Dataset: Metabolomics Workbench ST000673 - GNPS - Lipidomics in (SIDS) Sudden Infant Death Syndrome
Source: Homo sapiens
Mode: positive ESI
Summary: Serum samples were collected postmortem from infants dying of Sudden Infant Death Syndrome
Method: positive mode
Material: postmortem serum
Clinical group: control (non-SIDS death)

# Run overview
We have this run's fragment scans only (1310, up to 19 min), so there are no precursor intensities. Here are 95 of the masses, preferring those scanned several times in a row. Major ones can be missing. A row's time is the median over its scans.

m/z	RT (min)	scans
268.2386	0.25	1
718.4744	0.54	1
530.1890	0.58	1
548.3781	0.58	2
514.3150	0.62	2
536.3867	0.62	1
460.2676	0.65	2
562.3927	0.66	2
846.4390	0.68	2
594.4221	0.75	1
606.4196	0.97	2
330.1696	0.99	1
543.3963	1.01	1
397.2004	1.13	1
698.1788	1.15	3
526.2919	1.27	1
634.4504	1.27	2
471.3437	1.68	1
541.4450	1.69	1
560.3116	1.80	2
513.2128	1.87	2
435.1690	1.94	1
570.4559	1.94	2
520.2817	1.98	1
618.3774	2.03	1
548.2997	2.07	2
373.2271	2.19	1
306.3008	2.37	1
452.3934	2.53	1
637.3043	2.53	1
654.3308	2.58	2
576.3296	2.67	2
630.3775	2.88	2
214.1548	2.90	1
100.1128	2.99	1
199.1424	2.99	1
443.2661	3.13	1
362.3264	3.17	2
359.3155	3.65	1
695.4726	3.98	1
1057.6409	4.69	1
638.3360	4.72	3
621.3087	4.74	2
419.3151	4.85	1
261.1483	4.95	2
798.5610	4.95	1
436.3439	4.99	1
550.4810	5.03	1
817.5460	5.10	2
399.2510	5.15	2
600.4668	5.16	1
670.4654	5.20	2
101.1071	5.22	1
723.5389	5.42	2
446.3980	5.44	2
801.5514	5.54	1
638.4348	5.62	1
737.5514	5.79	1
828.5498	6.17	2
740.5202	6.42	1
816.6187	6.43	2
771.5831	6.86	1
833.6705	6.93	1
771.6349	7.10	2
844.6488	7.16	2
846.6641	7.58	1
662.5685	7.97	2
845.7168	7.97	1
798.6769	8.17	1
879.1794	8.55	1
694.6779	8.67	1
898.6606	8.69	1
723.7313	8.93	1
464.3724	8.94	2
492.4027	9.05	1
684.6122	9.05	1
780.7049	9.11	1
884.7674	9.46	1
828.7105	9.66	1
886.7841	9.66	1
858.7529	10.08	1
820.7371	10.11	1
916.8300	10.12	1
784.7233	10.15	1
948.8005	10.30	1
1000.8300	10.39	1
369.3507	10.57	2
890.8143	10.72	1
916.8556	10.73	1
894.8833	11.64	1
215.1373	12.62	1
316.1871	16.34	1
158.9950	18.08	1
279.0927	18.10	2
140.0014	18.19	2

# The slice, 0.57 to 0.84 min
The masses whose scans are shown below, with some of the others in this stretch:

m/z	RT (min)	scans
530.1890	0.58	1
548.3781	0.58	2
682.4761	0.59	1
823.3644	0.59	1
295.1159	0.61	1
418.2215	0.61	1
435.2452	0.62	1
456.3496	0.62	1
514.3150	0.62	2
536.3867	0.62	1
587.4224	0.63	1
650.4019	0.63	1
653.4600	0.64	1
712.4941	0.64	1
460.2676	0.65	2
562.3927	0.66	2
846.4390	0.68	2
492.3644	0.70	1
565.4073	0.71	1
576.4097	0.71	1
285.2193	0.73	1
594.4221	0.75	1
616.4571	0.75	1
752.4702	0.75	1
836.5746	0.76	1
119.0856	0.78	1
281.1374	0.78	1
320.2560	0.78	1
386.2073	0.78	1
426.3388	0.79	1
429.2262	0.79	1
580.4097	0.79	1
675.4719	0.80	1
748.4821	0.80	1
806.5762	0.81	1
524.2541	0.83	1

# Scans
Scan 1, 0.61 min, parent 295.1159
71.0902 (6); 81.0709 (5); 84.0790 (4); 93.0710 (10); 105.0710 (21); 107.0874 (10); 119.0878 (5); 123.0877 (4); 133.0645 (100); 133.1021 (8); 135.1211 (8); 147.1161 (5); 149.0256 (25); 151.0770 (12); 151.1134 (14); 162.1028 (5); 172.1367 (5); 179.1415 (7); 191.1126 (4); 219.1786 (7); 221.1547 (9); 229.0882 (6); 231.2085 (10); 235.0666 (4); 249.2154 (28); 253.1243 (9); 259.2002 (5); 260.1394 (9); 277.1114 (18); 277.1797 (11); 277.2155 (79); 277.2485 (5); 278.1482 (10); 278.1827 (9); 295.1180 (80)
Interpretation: Precursor loses C6H10O5 to 133.0645. Low-mass fragments fit 133.1021 C10H13+, 105.0710 C8H9+, 93.0710 C7H9+.

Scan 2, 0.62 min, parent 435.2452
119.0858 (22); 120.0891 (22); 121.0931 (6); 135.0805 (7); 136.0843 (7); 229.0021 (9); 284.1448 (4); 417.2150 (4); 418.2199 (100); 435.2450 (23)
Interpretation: Candidate ion formulas, none certain: C21H36N2NaO6+, score 0.25; C18H35N4O8+, score 0.11. Precursor loses NH3 to 418.2199. Low-mass fragments fit 119.0858 C9H11+.

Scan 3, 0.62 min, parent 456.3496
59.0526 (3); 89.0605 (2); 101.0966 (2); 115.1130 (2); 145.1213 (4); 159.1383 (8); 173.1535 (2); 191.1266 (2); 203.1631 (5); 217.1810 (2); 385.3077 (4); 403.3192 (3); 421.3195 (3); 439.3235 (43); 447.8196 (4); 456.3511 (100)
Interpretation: Candidate ion formulas, none certain: C26H50NO3S+, score 0.59. If C26H50NO3S+: peaks explained: 439.3235 C26H47O3S+, 217.1810 C12H25O3+, 203.1631 C11H23O3+, 173.1535 C10H21O2+, 159.1383 C9H19O2+, 101.0966 C6H13O+. Precursor loses NH3 to 439.3235.

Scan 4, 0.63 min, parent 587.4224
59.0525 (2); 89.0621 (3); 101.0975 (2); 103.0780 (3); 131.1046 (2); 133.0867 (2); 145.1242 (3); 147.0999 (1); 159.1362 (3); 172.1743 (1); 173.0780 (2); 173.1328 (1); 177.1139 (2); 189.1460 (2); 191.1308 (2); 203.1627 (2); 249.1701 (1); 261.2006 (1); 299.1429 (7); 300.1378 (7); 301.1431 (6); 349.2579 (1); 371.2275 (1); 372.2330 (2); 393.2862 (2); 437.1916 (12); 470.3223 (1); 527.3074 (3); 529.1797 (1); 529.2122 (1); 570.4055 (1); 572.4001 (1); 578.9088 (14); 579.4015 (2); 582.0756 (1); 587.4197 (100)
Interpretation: Low-mass fragments fit 173.1328 C13H17+, 133.0867 C6H13O3+.

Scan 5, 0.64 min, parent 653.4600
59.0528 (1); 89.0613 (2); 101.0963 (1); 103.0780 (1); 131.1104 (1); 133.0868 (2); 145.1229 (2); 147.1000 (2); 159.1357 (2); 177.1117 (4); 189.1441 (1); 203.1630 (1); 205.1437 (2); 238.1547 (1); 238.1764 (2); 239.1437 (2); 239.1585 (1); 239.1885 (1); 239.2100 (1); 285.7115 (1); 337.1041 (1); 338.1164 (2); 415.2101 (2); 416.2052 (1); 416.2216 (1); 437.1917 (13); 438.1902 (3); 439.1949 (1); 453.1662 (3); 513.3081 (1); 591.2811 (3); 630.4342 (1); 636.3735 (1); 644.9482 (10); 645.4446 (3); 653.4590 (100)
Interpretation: Low-mass fragments fit 145.1229 C8H17O2+, 133.0868 C6H13O3+.

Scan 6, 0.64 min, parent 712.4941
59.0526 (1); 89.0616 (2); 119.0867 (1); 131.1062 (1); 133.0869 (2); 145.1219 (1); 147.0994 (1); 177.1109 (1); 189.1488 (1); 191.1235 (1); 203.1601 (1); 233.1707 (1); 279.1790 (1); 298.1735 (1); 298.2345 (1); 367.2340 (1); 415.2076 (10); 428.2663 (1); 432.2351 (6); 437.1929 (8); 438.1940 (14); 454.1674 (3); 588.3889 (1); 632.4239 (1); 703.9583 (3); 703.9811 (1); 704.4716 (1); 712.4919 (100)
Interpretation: Low-mass fragments fit 133.0869 C6H13O3+, 119.0867 C9H11+.

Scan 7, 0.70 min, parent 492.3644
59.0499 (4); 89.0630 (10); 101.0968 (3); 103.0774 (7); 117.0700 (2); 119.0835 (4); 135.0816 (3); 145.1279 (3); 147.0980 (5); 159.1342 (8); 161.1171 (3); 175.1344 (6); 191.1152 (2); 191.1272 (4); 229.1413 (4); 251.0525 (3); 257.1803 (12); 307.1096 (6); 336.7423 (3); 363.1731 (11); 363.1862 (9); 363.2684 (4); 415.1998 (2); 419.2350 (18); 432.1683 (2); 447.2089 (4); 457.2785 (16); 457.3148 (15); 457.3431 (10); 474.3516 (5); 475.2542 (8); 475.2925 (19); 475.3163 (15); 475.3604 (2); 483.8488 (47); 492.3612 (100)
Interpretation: Low-mass fragments fit 135.0816 C9H11O+, 117.0700 C9H9+, 101.0968 C6H13O+, 59.0499 C3H7O+.

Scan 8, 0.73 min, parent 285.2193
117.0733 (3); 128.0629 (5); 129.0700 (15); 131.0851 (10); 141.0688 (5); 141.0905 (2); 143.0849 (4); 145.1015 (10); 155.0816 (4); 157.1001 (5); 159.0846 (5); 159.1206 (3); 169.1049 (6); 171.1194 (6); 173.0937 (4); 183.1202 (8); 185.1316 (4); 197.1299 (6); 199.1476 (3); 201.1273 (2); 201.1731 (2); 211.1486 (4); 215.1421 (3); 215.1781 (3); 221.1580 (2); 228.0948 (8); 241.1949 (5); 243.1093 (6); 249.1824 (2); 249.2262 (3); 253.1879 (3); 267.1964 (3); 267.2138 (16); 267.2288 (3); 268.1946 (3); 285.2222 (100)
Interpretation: Ion formula probably C20H29O+. This scan alone may not settle the call.

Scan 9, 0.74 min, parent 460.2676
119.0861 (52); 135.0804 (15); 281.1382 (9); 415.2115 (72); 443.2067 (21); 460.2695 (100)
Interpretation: Ion formula probably C26H38NO6+. Confidence 0.59.
Fragment ions: m/z 460.2695 C26H38NO6+ (precursor) | m/z 415.2115 C24H31O6+ (C2H7N lost) | m/z 281.1382 C15H21O5+ | m/z 135.0804 C9H11O+ | m/z 119.0861 C9H11+

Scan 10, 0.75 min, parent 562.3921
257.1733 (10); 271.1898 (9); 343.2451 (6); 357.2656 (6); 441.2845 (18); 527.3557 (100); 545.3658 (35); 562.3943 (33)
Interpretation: Precursor loses NH3 to 545.3658, H2O + NH3 to 527.3557.

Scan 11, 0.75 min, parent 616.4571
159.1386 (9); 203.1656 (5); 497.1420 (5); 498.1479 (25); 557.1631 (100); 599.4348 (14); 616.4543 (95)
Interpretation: Precursor loses NH3 to 599.4348. Low-mass fragments fit 159.1386 C9H19O2+.

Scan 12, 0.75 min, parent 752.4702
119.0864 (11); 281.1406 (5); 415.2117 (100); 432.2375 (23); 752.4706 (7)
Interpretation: Candidate ion formulas, none certain: C37H71NO12P+, score 0.27. Low-mass fragments fit 119.0864 C9H11+.

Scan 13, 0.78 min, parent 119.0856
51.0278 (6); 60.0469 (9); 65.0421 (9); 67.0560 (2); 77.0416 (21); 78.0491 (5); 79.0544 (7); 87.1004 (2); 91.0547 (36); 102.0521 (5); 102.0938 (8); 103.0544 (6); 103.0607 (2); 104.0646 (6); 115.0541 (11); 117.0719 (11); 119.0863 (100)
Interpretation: Ion formula probably C9H11+. Possibly formed in the source.

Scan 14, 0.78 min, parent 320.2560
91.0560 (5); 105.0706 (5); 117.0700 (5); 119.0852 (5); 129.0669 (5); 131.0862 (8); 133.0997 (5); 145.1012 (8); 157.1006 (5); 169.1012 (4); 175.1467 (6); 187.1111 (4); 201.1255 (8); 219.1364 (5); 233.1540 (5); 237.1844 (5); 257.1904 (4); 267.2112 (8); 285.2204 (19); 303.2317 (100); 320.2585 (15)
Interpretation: The ion is C20H34NO2+. Confidence 1.00.
Fragment ions: m/z 320.2585 C20H34NO2+ (precursor) | m/z 303.2317 C20H31O2+ (NH3 lost) | m/z 285.2204 C20H29O+ (H2O + NH3 lost) | m/z 267.2112 C20H27+ (2 H2O + NH3 lost) | m/z 257.1904 C18H25O+ | m/z 237.1844 C15H25O2+ (C5H9N lost) | m/z 233.1540 C15H21O2+ (C5H13N lost) | m/z 169.1012 C13H13+ | m/z 157.1006 C12H13+ | m/z 145.1012 C11H13+ | m/z 131.0862 C10H11+ | m/z 119.0852 C9H11+ | m/z 117.0700 C9H9+ | m/z 105.0706 C8H9+

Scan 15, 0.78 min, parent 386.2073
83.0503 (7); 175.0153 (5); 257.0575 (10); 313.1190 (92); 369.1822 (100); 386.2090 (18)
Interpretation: Ion formula probably C19H33NO5P+. Confidence 0.57.
Fragment ions: m/z 386.2090 C19H33NO5P+ (precursor) | m/z 369.1822 C19H30O5P+ (NH3 lost) | m/z 313.1190 C15H22O5P+ (C4H11N lost) | m/z 257.0575 C11H14O5P+ | m/z 175.0153 C6H8O4P+

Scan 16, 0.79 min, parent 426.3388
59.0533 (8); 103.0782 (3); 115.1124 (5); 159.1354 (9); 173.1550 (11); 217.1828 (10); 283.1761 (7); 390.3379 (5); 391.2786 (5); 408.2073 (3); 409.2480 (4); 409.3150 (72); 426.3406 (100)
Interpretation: Precursor loses NH3 to 409.3150. Low-mass fragments fit 115.1124 C7H15O+.

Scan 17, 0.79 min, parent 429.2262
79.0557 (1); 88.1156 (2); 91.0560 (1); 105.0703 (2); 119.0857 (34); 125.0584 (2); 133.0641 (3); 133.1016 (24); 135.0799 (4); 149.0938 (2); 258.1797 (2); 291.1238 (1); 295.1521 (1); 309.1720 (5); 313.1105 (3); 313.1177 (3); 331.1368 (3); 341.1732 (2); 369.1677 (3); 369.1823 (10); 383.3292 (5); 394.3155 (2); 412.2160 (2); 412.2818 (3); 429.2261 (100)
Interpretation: Ion formula probably C25H33O6+. Confidence 0.72.
Possible structures for C25H32O6 [M+H]+ (probability): Cc1ccc(C2OC3COC(c4ccc(C(C)C)cc4)OC3C(C(O)CO)O2)cc1C (12%) | Cc1ccc(C2OCC3OC(c4ccc(C(C)C)cc4)OC(C(O)CO)C3O2)cc1C (6%) | something else (82%)
Fragment ions: m/z 429.2261 C25H33O6+ (precursor) | m/z 369.1677 C22H25O5+ (C3H8O lost) | m/z 341.1732 C21H25O4+ (C4H8O2 lost) | m/z 309.1720 C17H25O5+ | m/z 291.1238 C16H19O5+ | m/z 135.0799 C9H11O+ | m/z 133.1016 C10H13+ | m/z 133.0641 C9H9O+ | m/z 119.0857 C9H11+ | m/z 105.0703 C8H9+

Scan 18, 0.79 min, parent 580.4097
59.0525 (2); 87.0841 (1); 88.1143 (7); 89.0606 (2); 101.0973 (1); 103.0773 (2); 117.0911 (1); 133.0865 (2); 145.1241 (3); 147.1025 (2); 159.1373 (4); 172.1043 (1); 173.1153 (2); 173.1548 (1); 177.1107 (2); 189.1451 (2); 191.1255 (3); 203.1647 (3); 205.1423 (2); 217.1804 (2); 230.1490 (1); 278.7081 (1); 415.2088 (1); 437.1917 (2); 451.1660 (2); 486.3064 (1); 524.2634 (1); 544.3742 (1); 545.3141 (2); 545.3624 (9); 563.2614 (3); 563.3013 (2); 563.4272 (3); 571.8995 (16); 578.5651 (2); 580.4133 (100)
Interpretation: Low-mass fragments fit 173.1548 C10H21O2+, 147.1025 C7H15O3+, 133.0865 C6H13O3+, 89.0606 C4H9O2+.

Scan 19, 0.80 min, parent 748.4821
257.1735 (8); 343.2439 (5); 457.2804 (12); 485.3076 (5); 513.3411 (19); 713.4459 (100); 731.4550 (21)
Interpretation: Precursor loses NH3 to 731.4550, H2O + NH3 to 713.4459.

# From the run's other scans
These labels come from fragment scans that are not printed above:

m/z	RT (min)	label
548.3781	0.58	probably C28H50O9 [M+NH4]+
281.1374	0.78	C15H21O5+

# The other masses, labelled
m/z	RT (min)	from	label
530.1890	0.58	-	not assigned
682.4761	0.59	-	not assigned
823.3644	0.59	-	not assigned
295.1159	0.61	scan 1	not assigned
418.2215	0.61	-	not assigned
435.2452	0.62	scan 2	not assigned
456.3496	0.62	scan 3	not assigned
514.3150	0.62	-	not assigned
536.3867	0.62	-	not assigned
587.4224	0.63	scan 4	not assigned
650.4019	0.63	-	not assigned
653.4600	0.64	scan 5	not assigned
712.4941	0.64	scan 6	not assigned
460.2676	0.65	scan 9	tentatively C26H38NO6+
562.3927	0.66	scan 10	not assigned
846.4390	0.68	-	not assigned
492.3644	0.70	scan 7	not assigned
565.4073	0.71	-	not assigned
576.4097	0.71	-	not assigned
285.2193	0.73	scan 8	tentatively C20H29O+
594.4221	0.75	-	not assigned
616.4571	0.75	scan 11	not assigned
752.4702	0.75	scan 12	not assigned
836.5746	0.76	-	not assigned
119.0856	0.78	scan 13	tentatively C9H11+
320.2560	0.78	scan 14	C20H34NO2+
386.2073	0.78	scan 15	tentatively C19H33NO5P+
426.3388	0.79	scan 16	not assigned
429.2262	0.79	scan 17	tentatively C25H33O6+
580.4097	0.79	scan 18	not assigned
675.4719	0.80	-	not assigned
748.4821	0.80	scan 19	not assigned
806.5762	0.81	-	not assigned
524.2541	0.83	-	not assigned